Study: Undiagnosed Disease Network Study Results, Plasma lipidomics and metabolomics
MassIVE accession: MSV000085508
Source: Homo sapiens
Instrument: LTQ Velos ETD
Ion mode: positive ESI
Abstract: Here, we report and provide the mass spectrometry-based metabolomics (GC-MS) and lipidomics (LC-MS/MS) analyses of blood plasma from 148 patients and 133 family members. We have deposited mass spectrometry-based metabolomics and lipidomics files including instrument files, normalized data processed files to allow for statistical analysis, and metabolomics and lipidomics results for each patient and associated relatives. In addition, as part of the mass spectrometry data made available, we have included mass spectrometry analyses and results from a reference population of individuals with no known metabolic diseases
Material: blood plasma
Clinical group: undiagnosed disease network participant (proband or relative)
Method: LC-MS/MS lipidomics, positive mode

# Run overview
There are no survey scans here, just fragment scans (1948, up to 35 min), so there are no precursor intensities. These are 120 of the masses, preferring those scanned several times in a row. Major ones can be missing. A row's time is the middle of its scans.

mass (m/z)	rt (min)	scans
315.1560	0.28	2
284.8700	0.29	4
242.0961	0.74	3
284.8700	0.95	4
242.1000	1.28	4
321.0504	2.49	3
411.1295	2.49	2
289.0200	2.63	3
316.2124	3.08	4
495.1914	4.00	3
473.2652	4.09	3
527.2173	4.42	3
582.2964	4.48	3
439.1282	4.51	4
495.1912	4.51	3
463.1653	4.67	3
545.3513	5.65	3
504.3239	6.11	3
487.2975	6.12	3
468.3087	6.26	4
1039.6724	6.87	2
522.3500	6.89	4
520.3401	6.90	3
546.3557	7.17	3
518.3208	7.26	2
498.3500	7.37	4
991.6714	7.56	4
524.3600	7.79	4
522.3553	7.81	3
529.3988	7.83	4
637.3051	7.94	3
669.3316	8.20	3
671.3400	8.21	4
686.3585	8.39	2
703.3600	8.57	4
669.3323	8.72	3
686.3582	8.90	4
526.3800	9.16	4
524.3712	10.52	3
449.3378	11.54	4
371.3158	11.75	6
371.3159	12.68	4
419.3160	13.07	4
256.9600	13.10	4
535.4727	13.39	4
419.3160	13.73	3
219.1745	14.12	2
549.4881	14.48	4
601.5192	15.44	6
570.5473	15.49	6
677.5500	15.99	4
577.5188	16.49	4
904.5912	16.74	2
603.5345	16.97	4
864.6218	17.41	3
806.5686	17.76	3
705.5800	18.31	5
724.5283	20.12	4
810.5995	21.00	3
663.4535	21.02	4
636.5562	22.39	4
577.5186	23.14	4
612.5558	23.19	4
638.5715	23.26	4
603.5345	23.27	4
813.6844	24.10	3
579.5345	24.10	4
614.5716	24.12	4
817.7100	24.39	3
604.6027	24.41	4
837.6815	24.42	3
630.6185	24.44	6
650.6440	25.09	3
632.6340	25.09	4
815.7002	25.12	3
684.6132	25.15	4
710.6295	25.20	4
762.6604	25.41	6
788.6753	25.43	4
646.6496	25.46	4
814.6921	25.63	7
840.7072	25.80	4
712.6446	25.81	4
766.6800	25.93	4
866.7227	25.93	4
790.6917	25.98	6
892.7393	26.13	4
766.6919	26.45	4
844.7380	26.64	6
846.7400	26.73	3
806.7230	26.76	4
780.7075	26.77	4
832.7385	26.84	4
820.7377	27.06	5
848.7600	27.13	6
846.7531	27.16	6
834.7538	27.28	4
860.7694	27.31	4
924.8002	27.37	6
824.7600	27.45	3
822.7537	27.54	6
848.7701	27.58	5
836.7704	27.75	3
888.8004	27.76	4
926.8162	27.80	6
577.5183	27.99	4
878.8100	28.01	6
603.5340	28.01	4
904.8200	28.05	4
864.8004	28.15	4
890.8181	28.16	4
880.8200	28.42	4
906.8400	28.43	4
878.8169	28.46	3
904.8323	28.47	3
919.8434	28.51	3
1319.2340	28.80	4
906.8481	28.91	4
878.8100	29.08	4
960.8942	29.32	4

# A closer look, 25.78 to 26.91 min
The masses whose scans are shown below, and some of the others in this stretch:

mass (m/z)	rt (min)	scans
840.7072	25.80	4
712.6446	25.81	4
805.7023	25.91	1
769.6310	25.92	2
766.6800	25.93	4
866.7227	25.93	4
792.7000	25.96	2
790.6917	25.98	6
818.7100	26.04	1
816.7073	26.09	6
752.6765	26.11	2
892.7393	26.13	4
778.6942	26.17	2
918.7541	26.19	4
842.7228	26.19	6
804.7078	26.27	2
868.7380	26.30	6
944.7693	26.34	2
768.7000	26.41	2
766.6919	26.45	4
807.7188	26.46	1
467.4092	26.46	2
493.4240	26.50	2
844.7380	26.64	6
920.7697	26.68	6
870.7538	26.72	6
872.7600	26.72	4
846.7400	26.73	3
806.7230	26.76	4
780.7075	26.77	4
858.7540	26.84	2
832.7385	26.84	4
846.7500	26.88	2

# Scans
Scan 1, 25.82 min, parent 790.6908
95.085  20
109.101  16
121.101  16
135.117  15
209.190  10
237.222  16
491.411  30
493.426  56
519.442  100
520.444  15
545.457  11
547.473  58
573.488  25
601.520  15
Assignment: Level 3: TG 46:3 | C49H88O6 | [M+NH4]+.
Peaks:
  95.085 C7H11+
  109.101 C8H13+
  121.101 C9H13+
  135.117 C10H15+
  209.190 C14H25O+
  237.222 C16H29O+
  491.411 C31H55O4+
  493.426 C31H57O4+
  519.442 C33H59O4+
  545.457 C35H61O4+
  547.473 C35H63O4+
  573.488 C37H65O4+
  601.520 C39H69O4+ (loss of C10H23NO2)

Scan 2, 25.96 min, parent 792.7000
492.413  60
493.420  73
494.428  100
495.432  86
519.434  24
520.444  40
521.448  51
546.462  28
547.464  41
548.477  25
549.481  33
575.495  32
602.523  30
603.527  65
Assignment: Unassigned.

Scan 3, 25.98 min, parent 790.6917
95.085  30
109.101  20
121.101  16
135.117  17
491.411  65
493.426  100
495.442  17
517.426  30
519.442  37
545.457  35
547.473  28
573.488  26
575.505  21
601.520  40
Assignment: [M+NH4]+ of TG 46:3, C49H88O6 (rule-based lipid annotation). Sum composition; the individual chains are not resolved.
Peaks:
  95.085 C7H11+
  109.101 C8H13+
  121.101 C9H13+
  135.117 C10H15+
  491.411 C31H55O4+
  493.426 C31H57O4+
  495.442 C31H59O4+
  517.426 C33H57O4+
  519.442 C33H59O4+
  545.457 C35H61O4+
  547.473 C35H63O4+
  573.488 C37H65O4+
  575.505 C37H67O4+
  601.520 C39H69O4+ (loss of C10H23NO2)

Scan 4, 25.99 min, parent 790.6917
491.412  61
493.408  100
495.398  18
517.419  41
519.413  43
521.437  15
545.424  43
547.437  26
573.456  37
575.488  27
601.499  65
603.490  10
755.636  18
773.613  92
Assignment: Ion formula C49H92NO6+; adduct and structure open. A better scan would help confirm this. Much of the strong signal is not assigned to this ion.

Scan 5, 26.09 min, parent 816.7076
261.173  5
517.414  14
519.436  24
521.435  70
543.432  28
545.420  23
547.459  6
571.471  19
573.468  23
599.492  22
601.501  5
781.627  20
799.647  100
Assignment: Ion formula C51H94NO6+; adduct and structure open. Much of the strong signal is not assigned to this ion.

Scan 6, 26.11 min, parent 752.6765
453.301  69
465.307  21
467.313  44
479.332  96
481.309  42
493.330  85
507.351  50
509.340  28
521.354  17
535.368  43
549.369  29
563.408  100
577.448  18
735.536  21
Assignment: Ion formula C46H90NO6+; adduct and structure open. A better scan would help confirm this. Much of the strong signal is not assigned to this ion.

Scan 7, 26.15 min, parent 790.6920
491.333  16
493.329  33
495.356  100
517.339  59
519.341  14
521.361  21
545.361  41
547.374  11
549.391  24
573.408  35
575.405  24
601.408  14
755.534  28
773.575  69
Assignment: Ion formula probably C49H92NO6+. Much of the strong signal is not assigned to this ion.

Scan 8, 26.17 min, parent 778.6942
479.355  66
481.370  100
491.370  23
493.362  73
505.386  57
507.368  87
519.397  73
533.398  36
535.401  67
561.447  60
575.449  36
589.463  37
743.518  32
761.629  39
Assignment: Ion formula C48H92NO6+; adduct and structure open. A better scan would help confirm this. Much of the strong signal is not assigned to this ion.

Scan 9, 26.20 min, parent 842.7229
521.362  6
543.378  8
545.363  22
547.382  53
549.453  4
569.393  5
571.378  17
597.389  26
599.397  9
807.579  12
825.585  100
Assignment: Ion formula probably C53H96NO6+. A better scan would help confirm this. Much of the strong signal is not assigned to this ion.

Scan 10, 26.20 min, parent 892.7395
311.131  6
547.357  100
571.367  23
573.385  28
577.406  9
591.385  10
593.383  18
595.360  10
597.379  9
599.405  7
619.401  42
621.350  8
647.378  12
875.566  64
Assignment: Ion formula probably C57H98NO6+. Much of the strong signal is not assigned to this ion.

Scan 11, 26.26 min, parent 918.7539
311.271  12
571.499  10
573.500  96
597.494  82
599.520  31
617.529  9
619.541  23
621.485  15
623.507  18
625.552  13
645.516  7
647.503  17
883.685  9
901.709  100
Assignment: Ion formula C59H100NO6+; adduct and structure open. Confidence 0.96. Class: Glycerolipids.
Peaks:
  573.500 C41H65O+
  599.520 C43H67O+
  617.529 C43H69O2+
  621.485 C41H65O4+
  647.503 C43H67O4+

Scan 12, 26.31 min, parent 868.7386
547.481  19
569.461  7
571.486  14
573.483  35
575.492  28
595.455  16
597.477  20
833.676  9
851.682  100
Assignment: Ion formula probably C55H98NO6+.

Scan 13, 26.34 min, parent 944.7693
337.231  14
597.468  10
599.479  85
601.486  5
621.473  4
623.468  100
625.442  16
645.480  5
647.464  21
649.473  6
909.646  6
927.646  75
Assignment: Ion formula probably C61H102NO6+.

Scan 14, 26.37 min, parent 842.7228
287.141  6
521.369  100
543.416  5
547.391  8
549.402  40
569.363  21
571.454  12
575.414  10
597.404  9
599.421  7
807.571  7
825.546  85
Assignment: Ion formula probably C53H96NO6+. Confidence 0.76.
Peaks:
  521.369 C30H51NO6+•
  549.402 C32H55NO6+•

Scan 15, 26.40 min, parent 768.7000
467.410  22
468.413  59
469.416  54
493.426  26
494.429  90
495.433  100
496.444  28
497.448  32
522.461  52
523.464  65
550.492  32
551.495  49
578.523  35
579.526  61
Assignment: Ion formula probably C47H92NO6+. The selected precursor is its M+2 isotope peak.

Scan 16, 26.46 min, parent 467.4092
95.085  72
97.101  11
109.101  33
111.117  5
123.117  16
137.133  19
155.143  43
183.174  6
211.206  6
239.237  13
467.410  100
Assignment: Ion formula probably C29H55O4+. Confidence 0.66. Class: Glycerolipids.
Peaks:
  95.085 C7H11+
  97.101 C7H13+
  109.101 C8H13+
  111.117 C8H15+
  123.117 C9H15+
  137.133 C10H17+
  155.143 C10H19O+
  183.174 C12H23O+
  211.206 C14H27O+
  239.237 C16H31O+
  467.410 precursor

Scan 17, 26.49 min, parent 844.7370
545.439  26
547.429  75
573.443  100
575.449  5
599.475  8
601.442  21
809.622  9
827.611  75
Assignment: Ion formula probably C53H98NO6+. A better scan would help confirm this. Much of the strong signal is not assigned to this ion.

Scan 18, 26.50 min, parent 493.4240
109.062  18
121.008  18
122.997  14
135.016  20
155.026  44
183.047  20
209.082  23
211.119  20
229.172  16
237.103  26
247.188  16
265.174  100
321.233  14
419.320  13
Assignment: Ion formula C31H57O4+; adduct and structure open. A better scan would help confirm this. Much of the strong signal is not assigned to this ion.

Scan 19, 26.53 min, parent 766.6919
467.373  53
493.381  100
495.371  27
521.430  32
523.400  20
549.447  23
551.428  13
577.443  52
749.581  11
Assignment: Ion formula probably C47H92NO6+. Much of the strong signal is not assigned to this ion.

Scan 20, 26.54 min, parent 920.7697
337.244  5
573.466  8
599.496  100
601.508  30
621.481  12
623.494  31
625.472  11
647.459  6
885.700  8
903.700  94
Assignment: Ion formula C59H102NO6+; adduct and structure open.

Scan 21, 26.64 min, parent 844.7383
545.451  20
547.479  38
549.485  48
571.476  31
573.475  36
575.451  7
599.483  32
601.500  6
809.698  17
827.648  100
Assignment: Ion formula C53H98NO6+; adduct and structure open.

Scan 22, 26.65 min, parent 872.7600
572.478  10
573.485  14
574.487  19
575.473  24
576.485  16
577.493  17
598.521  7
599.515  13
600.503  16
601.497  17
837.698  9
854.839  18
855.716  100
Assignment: Ion formula probably C55H100NO6+. The selected precursor is its M+2 isotope peak.

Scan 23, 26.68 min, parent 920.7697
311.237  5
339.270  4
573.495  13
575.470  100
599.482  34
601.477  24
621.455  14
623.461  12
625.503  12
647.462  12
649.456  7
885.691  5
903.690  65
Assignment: Ion formula probably C59H102NO6+.

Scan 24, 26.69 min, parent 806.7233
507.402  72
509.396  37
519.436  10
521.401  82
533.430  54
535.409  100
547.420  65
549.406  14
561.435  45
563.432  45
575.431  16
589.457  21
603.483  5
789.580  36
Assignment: Ion formula probably C50H96NO6+. Much of the strong signal is not assigned to this ion.

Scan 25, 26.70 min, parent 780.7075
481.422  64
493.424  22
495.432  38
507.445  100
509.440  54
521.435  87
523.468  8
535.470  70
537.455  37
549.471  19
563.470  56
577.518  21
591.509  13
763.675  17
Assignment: Ion formula C48H94NO6+; adduct and structure open.

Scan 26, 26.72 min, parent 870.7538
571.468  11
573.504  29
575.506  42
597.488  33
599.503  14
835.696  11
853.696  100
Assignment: Ion formula C55H100NO6+; adduct and structure open.

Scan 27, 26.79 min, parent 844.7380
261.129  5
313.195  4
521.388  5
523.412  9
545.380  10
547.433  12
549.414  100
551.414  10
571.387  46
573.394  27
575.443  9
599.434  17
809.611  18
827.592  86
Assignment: Ion formula probably C53H98NO6+.

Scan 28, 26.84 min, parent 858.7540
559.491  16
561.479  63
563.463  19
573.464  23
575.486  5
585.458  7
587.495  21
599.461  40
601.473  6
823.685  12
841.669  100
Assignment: Ion formula C54H100NO6+; adduct and structure open. Much of the strong signal is not assigned to this ion.

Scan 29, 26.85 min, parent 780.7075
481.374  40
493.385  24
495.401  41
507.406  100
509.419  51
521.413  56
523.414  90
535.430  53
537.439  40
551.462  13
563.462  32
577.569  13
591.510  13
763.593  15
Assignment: Ion formula probably C48H94NO6+. Much of the strong signal is not assigned to this ion.

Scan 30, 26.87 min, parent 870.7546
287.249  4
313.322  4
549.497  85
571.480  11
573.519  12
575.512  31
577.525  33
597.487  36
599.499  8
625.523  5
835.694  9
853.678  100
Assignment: Ion formula C55H100NO6+; adduct and structure open.

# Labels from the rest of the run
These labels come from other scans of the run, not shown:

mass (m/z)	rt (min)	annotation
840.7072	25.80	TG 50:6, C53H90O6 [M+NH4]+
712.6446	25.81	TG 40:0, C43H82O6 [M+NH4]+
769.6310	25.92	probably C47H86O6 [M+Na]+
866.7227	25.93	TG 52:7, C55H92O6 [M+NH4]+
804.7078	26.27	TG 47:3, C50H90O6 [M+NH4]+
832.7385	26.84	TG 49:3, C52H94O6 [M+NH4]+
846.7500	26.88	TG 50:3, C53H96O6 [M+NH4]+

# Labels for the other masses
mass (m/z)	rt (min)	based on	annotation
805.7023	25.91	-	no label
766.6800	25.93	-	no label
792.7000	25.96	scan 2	no label
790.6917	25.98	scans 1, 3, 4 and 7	TG 46:3, C49H88O6 [M+NH4]+
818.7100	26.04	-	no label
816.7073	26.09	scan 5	probably C51H94NO6+ (the spectrum may be mixed)
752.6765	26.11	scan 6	probably C46H90NO6+ (the spectrum may be mixed)
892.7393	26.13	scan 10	tentatively C57H98NO6+ (the spectrum may be mixed)
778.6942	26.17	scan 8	probably C48H92NO6+ (the spectrum may be mixed)
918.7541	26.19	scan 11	C59H100NO6+
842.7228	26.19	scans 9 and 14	tentatively C53H96NO6+ (the spectrum may be mixed)
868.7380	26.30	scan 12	tentatively C55H98NO6+
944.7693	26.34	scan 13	tentatively C61H102NO6+
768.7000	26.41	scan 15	perhaps an isotope peak of C47H92NO6+
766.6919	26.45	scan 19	tentatively C47H92NO6+ (the spectrum may be mixed)
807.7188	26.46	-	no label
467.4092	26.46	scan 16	tentatively C29H55O4+
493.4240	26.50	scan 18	probably C31H57O4+ (the spectrum may be mixed)
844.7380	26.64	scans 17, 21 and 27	tentatively C53H98NO6+ (the spectrum may be mixed)
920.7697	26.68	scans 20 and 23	probably C59H102NO6+
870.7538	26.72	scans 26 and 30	probably C55H100NO6+
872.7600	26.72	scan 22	perhaps an isotope peak of C55H100NO6+
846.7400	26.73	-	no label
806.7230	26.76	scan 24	tentatively C50H96NO6+ (the spectrum may be mixed)
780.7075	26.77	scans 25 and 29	probably C48H94NO6+
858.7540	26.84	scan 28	probably C54H100NO6+ (the spectrum may be mixed)